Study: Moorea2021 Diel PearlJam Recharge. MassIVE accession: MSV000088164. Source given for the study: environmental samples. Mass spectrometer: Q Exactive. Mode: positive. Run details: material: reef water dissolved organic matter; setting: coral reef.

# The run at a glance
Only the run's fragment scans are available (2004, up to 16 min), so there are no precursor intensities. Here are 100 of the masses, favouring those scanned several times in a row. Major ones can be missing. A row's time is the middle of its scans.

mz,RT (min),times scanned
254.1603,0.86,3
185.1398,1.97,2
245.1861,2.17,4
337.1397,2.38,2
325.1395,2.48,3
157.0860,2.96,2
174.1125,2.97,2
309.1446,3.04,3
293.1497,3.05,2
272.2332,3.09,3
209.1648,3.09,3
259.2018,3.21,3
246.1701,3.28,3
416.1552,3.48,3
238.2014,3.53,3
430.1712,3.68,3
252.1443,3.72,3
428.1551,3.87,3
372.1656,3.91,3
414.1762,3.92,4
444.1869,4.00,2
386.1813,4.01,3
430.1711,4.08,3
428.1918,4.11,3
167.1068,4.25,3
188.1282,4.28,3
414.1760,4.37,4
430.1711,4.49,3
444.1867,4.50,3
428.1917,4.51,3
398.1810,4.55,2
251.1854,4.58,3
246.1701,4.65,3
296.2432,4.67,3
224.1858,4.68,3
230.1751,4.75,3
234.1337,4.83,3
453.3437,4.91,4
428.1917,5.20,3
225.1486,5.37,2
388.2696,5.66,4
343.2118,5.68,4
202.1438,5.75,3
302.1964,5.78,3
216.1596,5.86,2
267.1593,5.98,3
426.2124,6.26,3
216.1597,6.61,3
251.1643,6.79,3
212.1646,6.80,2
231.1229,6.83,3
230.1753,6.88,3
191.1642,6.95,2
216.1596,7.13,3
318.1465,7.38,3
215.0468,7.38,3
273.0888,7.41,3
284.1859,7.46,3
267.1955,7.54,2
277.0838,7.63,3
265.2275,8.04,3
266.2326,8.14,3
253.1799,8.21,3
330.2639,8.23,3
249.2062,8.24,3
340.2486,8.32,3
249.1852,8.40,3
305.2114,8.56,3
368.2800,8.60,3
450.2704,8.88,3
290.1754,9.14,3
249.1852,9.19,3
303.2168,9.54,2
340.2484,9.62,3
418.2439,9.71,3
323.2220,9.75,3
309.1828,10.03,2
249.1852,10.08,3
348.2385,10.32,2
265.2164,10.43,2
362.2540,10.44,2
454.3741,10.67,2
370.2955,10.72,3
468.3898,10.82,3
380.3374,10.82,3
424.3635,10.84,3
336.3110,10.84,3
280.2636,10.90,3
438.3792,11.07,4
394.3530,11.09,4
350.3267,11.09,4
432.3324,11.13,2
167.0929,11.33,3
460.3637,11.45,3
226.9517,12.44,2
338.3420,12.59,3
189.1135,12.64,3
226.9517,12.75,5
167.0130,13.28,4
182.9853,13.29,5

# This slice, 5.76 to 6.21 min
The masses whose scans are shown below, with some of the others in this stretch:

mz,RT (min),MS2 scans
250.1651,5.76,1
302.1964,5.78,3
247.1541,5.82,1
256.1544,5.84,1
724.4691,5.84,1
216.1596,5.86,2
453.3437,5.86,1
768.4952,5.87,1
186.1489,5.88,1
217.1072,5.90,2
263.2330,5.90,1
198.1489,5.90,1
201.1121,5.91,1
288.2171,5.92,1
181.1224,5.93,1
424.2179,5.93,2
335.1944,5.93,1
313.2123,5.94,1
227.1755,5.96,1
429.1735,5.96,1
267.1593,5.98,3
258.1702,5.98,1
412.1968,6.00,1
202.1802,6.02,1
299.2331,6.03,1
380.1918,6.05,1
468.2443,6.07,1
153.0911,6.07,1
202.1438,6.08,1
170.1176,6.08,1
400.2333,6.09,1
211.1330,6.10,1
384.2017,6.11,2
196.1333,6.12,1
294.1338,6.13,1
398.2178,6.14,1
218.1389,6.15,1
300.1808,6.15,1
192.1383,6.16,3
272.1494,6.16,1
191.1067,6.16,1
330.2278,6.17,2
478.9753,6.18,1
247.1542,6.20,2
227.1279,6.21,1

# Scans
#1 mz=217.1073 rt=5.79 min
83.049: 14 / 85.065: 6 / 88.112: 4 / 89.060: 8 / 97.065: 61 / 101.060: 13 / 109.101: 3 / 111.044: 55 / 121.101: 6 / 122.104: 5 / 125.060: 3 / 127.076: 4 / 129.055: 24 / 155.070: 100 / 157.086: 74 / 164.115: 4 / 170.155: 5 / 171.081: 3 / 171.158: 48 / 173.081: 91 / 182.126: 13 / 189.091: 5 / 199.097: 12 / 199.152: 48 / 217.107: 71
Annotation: Ion formula C10H17O5+; adduct and structure open.
Peak formulas, by exact mass:
m/z 83.049 C5H7O+
m/z 85.065 C5H9O+
m/z 89.060 C4H9O2+
m/z 97.065 C6H9O+
m/z 101.060 C5H9O2+
m/z 111.044 C6H7O2+
m/z 121.101 C9H13+
m/z 129.055 C6H9O3+
m/z 155.070 C8H11O3+
m/z 157.086 C8H13O3+
m/z 173.081 C8H13O4+
m/z 199.097 C10H15O4+
m/z 217.107 C10H17O5+ precursor

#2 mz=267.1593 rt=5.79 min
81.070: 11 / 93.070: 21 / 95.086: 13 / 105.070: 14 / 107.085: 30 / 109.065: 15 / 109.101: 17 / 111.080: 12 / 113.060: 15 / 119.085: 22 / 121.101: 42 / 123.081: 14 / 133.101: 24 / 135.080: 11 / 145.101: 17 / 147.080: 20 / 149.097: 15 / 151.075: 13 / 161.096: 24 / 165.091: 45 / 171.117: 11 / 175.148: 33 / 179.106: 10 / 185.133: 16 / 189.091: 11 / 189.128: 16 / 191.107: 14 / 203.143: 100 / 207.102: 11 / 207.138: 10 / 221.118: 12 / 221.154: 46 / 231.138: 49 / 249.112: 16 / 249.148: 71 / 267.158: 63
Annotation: Ion formula C15H23O4+; adduct and structure open. Likely class: Prenol lipids.
Peak formulas, by exact mass:
m/z 81.070 C6H9+
m/z 93.070 C7H9+
m/z 95.086 C7H11+
m/z 105.070 C8H9+
m/z 107.085 C8H11+
m/z 109.065 C7H9O+
m/z 109.101 C8H13+
m/z 111.080 C7H11O+
m/z 113.060 C6H9O2+
m/z 119.085 C9H11+
m/z 121.101 C9H13+
m/z 123.081 C8H11O+
m/z 133.101 C10H13+
m/z 135.080 C9H11O+
m/z 145.101 C11H13+
m/z 147.080 C10H11O+
m/z 149.097 C10H13O+
m/z 151.075 C9H11O2+
m/z 161.096 C11H13O+
m/z 165.091 C10H13O2+
m/z 171.117 C13H15+
m/z 175.148 C13H19+
m/z 179.106 C11H15O2+
m/z 185.133 C14H17+
m/z 189.091 C12H13O2+
m/z 189.128 C13H17O+
m/z 191.107 C12H15O2+
m/z 203.143 C14H19O+
m/z 207.102 C12H15O3+
m/z 207.138 C13H19O2+
m/z 221.118 C13H17O3+
m/z 221.154 C14H21O2+
m/z 231.138 C15H19O2+
m/z 249.148 C15H21O3+
m/z 267.158 C15H23O4+ precursor

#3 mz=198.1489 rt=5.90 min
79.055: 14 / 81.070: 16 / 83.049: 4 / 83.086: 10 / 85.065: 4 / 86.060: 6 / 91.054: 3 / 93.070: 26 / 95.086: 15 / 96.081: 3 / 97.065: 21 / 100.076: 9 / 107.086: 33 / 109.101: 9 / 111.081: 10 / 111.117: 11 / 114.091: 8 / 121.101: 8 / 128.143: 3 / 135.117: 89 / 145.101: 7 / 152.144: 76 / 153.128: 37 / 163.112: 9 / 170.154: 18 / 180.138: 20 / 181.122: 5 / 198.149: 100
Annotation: Ion formula C11H20NO2+; adduct and structure open.
Peak formulas, by exact mass:
m/z 79.055 C6H7+
m/z 81.070 C6H9+
m/z 83.049 C5H7O+
m/z 83.086 C6H11+
m/z 85.065 C5H9O+
m/z 86.060 C4H8NO+
m/z 93.070 C7H9+
m/z 95.086 C7H11+
m/z 97.065 C6H9O+
m/z 100.076 C5H10NO+
m/z 107.086 C8H11+
m/z 109.101 C8H13+
m/z 111.081 C7H11O+
m/z 111.117 C8H15+
m/z 114.091 C6H12NO+
m/z 121.101 C9H13+
m/z 135.117 C10H15+
m/z 145.101 C11H13+
m/z 152.144 C10H18N+
m/z 153.128 C10H17O+
m/z 163.112 C11H15O+
m/z 170.154 C10H20NO+
m/z 180.138 C11H18NO+
m/z 181.122 C11H17O2+
m/z 198.149 C11H20NO2+ precursor

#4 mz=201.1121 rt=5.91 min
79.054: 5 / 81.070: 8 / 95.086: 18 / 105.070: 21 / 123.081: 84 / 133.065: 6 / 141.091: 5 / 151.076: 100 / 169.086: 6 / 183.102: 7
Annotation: Ion formula C10H17O4+; adduct and structure open.
Peak formulas, by exact mass:
m/z 79.054 C6H7+
m/z 81.070 C6H9+
m/z 95.086 C7H11+
m/z 105.070 C8H9+
m/z 123.081 C8H11O+
m/z 133.065 C9H9O+
m/z 141.091 C8H13O2+
m/z 151.076 C9H11O2+
m/z 169.086 C9H13O3+
m/z 183.102 C10H15O3+

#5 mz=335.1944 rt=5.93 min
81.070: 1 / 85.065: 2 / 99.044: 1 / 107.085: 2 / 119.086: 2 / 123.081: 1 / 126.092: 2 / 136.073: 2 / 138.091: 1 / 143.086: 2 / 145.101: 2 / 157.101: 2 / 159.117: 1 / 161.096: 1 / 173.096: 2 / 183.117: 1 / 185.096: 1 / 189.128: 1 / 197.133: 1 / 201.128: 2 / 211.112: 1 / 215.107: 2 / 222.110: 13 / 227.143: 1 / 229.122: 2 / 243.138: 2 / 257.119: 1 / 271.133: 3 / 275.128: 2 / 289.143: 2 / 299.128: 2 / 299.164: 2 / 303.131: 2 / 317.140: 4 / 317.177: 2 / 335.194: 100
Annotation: Tentative composition C16H28N2NaO4+.
Peak formulas, by exact mass:
m/z 81.070 C6H9+
m/z 85.065 C5H9O+
m/z 99.044 C5H7O2+
m/z 107.085 C8H11+
m/z 119.086 C9H11+
m/z 123.081 C8H11O+
m/z 126.092 C7H12NO+
m/z 136.073 C6H11NNaO+
m/z 138.091 C8H12NO+
m/z 143.086 C11H11+
m/z 145.101 C11H13+
m/z 157.101 C12H13+
m/z 159.117 C12H15+
m/z 161.096 C11H13O+
m/z 173.096 C12H13O+
m/z 183.117 C14H15+
m/z 185.096 C13H13O+
m/z 189.128 C13H17O+
m/z 197.133 C15H17+
m/z 201.128 C14H17O+
m/z 211.112 C15H15O+
m/z 215.107 C14H15O2+
m/z 222.110 C10H17NNaO3+
m/z 229.122 C15H17O2+
m/z 243.138 C16H19O2+
m/z 335.194 C16H28N2NaO4+ precursor

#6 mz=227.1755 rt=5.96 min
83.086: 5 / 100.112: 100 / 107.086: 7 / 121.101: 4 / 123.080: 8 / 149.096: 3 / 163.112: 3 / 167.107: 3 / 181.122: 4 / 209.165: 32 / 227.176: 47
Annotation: Ion formula C12H23N2O2+; adduct and structure open.
Peak formulas, by exact mass:
m/z 83.086 C6H11+
m/z 100.112 C6H14N+
m/z 107.086 C8H11+
m/z 121.101 C9H13+
m/z 123.080 C8H11O+
m/z 181.122 C11H17O2+
m/z 209.165 C12H21N2O+
m/z 227.176 C12H23N2O2+ precursor

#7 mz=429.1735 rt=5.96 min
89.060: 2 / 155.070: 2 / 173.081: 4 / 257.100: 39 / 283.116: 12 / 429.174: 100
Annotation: [M+Na]+ of C18H30O10; a weak lead is O=C(O)CCCCC(=O)OCCOCCOCCOC(=O)CCCCC(=O)O or something close to it. Likely class: Carboxylic acids and derivatives.
Possible structures for C18H30O10 [M+Na]+ (probability):
O=C(O)CCCCC(=O)OCCOCCOCCOC(=O)CCCCC(=O)O, p=38%
other, p=62%
Peak formulas, by exact mass:
m/z 155.070 C8H11O3+
m/z 173.081 C8H13O4+
m/z 257.100 C10H18NaO6+
m/z 283.116 C12H20NaO6+
m/z 429.174 C18H30NaO10+ precursor

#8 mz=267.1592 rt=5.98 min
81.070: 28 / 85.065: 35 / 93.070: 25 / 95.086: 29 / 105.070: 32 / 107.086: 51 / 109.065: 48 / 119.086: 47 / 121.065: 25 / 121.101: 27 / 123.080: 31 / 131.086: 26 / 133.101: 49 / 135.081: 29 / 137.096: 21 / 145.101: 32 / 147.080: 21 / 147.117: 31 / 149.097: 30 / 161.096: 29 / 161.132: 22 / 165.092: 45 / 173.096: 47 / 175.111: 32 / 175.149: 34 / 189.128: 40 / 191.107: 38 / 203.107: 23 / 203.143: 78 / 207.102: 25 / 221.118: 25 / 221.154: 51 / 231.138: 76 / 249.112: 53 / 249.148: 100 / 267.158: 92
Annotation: Ion formula C15H23O4+; adduct and structure open. Likely class: Prenol lipids.
Peak formulas, by exact mass:
m/z 81.070 C6H9+
m/z 85.065 C5H9O+
m/z 93.070 C7H9+
m/z 95.086 C7H11+
m/z 105.070 C8H9+
m/z 107.086 C8H11+
m/z 109.065 C7H9O+
m/z 119.086 C9H11+
m/z 121.065 C8H9O+
m/z 121.101 C9H13+
m/z 123.080 C8H11O+
m/z 131.086 C10H11+
m/z 133.101 C10H13+
m/z 135.081 C9H11O+
m/z 137.096 C9H13O+
m/z 145.101 C11H13+
m/z 147.080 C10H11O+
m/z 147.117 C11H15+
m/z 149.097 C10H13O+
m/z 161.096 C11H13O+
m/z 161.132 C12H17+
m/z 165.092 C10H13O2+
m/z 173.096 C12H13O+
m/z 175.111 C12H15O+
m/z 175.149 C13H19+
m/z 189.128 C13H17O+
m/z 191.107 C12H15O2+
m/z 203.107 C13H15O2+
m/z 203.143 C14H19O+
m/z 207.102 C12H15O3+
m/z 221.118 C13H17O3+
m/z 221.154 C14H21O2+
m/z 231.138 C15H19O2+
m/z 249.148 C15H21O3+
m/z 267.158 C15H23O4+ precursor

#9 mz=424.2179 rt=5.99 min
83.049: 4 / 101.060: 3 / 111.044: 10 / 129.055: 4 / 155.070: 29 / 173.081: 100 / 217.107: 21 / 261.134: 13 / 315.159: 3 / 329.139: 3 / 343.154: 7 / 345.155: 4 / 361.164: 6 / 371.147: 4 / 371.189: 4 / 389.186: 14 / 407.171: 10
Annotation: Appears at about the same time as scan 7, and together they fit one molecule, C18H30O10, as [M+Na]+ there and [M+NH4]+ here. The ion is then C18H34NO10+.
Possible structures for C18H30O10 [M+NH4]+ (probability):
O=C(O)CCCCC(=O)OCCOCCOCCOC(=O)CCCCC(=O)O, p=30%
O=C(CCCCC(=O)OCCOC(=O)CCCCC(=O)OCCO)OCCO, p=5%
O=C(O)CCCCC(=O)OCCOCCOC(=O)CCCCC(=O)OCCO (in silico), p=3%
other, p=62%
Peak formulas, by exact mass:
m/z 111.044 C6H7O2+
m/z 155.070 C8H11O3+
m/z 173.081 C8H13O4+
m/z 217.107 C10H17O5+
m/z 261.134 C12H21O6+

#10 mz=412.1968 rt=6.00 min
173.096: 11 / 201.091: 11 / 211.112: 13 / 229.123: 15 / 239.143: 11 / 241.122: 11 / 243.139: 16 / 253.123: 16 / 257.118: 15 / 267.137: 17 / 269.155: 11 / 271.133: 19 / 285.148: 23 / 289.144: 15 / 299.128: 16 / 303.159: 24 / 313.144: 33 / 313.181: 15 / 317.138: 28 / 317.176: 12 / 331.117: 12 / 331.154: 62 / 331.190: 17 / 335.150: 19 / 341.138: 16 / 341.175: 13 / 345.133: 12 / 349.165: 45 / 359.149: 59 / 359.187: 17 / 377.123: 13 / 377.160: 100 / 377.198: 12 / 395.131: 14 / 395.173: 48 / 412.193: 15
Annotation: Likely formula C20H26O8 ([M+NH4]+, ion C20H30NO8+).
Peak formulas, by exact mass:
m/z 173.096 C12H13O+
m/z 201.091 C13H13O2+
m/z 211.112 C15H15O+
m/z 229.123 C15H17O2+
m/z 239.143 C17H19O+
m/z 243.139 C16H19O2+
m/z 253.123 C17H17O2+
m/z 269.155 C18H21O2+
m/z 271.133 C17H19O3+
m/z 289.144 C17H21O4+
m/z 299.128 C18H19O4+
m/z 303.159 C18H23O4+
m/z 313.144 C19H21O4+
m/z 317.138 C18H21O5+
m/z 317.176 C19H25O4+
m/z 331.154 C19H23O5+
m/z 335.150 C18H23O6+
m/z 341.138 C20H21O5+
m/z 345.133 C19H21O6+
m/z 349.165 C19H25O6+
m/z 359.149 C20H23O6+
m/z 377.160 C20H25O7+
m/z 412.193 C20H30NO8+ precursor

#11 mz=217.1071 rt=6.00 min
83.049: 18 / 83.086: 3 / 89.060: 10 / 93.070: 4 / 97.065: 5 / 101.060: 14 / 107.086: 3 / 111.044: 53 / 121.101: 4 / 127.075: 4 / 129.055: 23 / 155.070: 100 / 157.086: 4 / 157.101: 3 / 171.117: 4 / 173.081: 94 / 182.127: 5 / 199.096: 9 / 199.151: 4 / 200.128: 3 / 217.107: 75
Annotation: Ion formula C10H17O5+; adduct and structure open.
Peak formulas, by exact mass:
m/z 83.049 C5H7O+
m/z 89.060 C4H9O2+
m/z 97.065 C6H9O+
m/z 101.060 C5H9O2+
m/z 111.044 C6H7O2+
m/z 127.075 C7H11O2+
m/z 129.055 C6H9O3+
m/z 155.070 C8H11O3+
m/z 173.081 C8H13O4+
m/z 199.096 C10H15O4+
m/z 217.107 C10H17O5+ precursor

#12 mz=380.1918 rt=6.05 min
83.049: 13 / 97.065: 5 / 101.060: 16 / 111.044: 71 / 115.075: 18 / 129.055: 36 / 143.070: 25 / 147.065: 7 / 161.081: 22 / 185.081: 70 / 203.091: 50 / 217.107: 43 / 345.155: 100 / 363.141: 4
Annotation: Likely formula C16H26O9 ([M+NH4]+, ion C16H30NO9+). Likely class: Glycerolipids.
Peak formulas, by exact mass:
m/z 83.049 C5H7O+
m/z 97.065 C6H9O+
m/z 101.060 C5H9O2+
m/z 111.044 C6H7O2+
m/z 115.075 C6H11O2+
m/z 129.055 C6H9O3+
m/z 143.070 C7H11O3+
m/z 147.065 C6H11O4+
m/z 161.081 C7H13O4+
m/z 185.081 C9H13O4+
m/z 203.091 C9H15O5+
m/z 217.107 C10H17O5+
m/z 345.155 C16H25O8+

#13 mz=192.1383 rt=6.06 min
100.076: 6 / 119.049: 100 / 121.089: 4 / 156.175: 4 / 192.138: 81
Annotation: Ion formula C12H18NO+; adduct and structure open. Likely class: Benzene and substituted derivatives.
Peak formulas, by exact mass:
m/z 100.076 C5H10NO+
m/z 119.049 C8H7O+
m/z 192.138 C12H18NO+ precursor

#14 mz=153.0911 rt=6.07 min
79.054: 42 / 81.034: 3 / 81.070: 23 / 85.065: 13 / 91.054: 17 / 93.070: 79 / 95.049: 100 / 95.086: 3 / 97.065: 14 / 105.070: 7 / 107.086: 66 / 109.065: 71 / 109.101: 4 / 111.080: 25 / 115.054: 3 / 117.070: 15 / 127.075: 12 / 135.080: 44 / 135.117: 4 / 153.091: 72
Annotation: Ion formula C9H13O2+; adduct and structure open.
Peak formulas, by exact mass:
m/z 79.054 C6H7+
m/z 81.070 C6H9+
m/z 85.065 C5H9O+
m/z 91.054 C7H7+
m/z 93.070 C7H9+
m/z 95.049 C6H7O+
m/z 97.065 C6H9O+
m/z 105.070 C8H9+
m/z 107.086 C8H11+
m/z 109.065 C7H9O+
m/z 111.080 C7H11O+
m/z 117.070 C9H9+
m/z 127.075 C7H11O2+
m/z 135.080 C9H11O+
m/z 153.091 C9H13O2+ precursor

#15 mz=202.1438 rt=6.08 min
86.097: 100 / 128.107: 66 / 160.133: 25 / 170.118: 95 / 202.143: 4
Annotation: Ion formula C10H20NO3+; adduct and structure open. Likely class: Carboxylic acids and derivatives.
Peak formulas, by exact mass:
m/z 86.097 C5H12N+
m/z 128.107 C7H14NO+
m/z 160.133 C8H18NO2+
m/z 170.118 C9H16NO2+
m/z 202.143 C10H20NO3+ precursor

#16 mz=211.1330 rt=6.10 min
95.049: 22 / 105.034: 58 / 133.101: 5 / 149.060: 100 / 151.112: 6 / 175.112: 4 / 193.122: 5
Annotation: Ion formula C12H19O3+; adduct and structure open.
Peak formulas, by exact mass:
m/z 95.049 C6H7O+
m/z 105.034 C7H5O+
m/z 133.101 C10H13+
m/z 149.060 C9H9O2+
m/z 151.112 C10H15O+
m/z 193.122 C12H17O2+

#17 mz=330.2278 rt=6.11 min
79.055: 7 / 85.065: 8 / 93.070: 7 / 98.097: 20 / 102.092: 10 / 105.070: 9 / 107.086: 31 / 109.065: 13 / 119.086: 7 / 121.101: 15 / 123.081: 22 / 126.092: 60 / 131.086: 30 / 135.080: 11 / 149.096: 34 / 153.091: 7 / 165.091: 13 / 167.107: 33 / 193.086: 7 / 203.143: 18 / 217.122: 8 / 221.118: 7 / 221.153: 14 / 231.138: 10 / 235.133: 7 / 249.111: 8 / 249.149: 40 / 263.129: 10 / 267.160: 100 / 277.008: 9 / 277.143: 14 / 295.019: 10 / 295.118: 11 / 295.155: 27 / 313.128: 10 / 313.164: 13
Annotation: Ion formula C17H32NO5+; adduct and structure open.
Peak formulas, by exact mass:
m/z 79.055 C6H7+
m/z 85.065 C5H9O+
m/z 93.070 C7H9+
m/z 105.070 C8H9+
m/z 107.086 C8H11+
m/z 109.065 C7H9O+
m/z 119.086 C9H11+
m/z 121.101 C9H13+
m/z 123.081 C8H11O+
m/z 131.086 C10H11+
m/z 135.080 C9H11O+
m/z 149.096 C10H13O+
m/z 153.091 C9H13O2+
m/z 165.091 C10H13O2+
m/z 167.107 C10H15O2+
m/z 203.143 C14H19O+
m/z 217.122 C14H17O2+
m/z 221.153 C14H21O2+
m/z 231.138 C15H19O2+
m/z 235.133 C14H19O3+
m/z 249.149 C15H21O3+
m/z 267.160 C15H23O4+

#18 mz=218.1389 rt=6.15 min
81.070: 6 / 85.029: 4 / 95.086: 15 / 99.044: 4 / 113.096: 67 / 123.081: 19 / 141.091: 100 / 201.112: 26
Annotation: Ion formula C10H20NO4+; adduct and structure open.
Peak formulas, by exact mass:
m/z 81.070 C6H9+
m/z 95.086 C7H11+
m/z 113.096 C7H13O+
m/z 123.081 C8H11O+
m/z 141.091 C8H13O2+
m/z 201.112 C10H17O4+

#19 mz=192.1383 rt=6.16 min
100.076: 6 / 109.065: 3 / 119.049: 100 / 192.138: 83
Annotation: Ion formula C12H18NO+; adduct and structure open. Likely class: Benzene and substituted derivatives.
Peak formulas, by exact mass:
m/z 100.076 C5H10NO+
m/z 119.049 C8H7O+
m/z 192.138 C12H18NO+ precursor

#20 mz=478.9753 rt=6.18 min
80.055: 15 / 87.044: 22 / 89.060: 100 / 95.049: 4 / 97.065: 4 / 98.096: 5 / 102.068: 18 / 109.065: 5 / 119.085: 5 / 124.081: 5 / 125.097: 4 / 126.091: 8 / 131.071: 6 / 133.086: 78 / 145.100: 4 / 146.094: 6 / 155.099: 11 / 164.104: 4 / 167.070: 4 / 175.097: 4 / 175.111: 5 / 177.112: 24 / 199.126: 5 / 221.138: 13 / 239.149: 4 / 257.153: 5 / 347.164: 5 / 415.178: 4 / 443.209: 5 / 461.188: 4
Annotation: By mass alone: 133.086 C6H13O3+, 131.071 C6H11O3+, 126.091 C7H12NO+, 89.060 C4H9O2+, 87.044 C4H7O2+. Commonly read as 133.086 (polyethylene glycol unit), 89.060 (polyethylene glycol unit), though other structures fit.

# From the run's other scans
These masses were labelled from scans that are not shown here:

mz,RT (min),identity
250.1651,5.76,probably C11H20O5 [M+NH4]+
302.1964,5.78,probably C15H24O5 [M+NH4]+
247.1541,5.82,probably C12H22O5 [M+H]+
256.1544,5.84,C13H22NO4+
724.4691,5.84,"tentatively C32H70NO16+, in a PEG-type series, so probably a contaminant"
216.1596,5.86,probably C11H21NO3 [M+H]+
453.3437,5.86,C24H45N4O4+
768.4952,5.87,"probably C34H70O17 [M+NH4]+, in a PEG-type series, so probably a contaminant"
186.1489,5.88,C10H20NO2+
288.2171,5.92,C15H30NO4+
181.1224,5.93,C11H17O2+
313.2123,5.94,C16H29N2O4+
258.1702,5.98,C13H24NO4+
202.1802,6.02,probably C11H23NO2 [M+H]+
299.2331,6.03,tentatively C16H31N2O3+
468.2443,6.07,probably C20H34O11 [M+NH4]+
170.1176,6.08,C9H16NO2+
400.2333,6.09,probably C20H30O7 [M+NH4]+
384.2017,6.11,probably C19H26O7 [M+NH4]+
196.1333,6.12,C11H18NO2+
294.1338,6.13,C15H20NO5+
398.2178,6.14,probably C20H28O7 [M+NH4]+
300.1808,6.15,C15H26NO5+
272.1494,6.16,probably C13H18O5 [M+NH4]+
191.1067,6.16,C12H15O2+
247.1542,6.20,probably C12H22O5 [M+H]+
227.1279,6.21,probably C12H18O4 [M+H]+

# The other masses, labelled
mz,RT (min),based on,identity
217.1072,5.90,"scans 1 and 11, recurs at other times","C10H17O5+ (perhaps background, or a peak's tail)"
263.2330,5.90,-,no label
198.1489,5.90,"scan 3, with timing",probably [M+H-H2O]+ of the molecule that gives 216.1596 (C11H21NO3)
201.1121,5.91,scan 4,C10H17O4+
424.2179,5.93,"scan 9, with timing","probably [M+NH4]+ of the molecule that gives 429.1735 (tentatively O=C(O)CCCCC(=O)OCCOCCOCCOC(=O)CCCCC(=O)O or an isomer), usually a lab contaminant"
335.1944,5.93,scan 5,tentatively C16H28N2NaO4+
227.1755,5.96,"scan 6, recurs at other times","C12H23N2O2+ (perhaps background, or a peak's tail)"
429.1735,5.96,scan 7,"tentatively O=C(O)CCCCC(=O)OCCOCCOCCOC(=O)CCCCC(=O)O or an isomer, C18H30O10 [M+Na]+, usually a lab contaminant"
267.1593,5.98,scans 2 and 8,C15H23O4+
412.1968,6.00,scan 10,probably C20H26O8 [M+NH4]+
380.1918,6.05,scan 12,probably C16H26O9 [M+NH4]+
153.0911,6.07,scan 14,C9H13O2+
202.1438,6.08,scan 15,C10H20NO3+
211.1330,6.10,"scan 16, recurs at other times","C12H19O3+ (perhaps background, or a peak's tail)"
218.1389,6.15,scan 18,C10H20NO4+
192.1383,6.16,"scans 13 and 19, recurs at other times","C12H18NO+ (perhaps background, or a peak's tail)"
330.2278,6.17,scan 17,C17H32NO5+
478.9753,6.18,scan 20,no label

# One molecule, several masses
- At 5.86 min, 2 masses probably come from one molecule, C11H21NO3: 216.1596 [M+H]+ and 198.1489 [M+H-H2O]+.
- At 5.96 min, 2 masses probably come from one molecule, tentatively O=C(O)CCCCC(=O)OCCOCCOCCOC(=O)CCCCC(=O)O or an isomer (C18H30O10), usually a lab contaminant: 429.1735 [M+Na]+ and 424.2179 [M+NH4]+.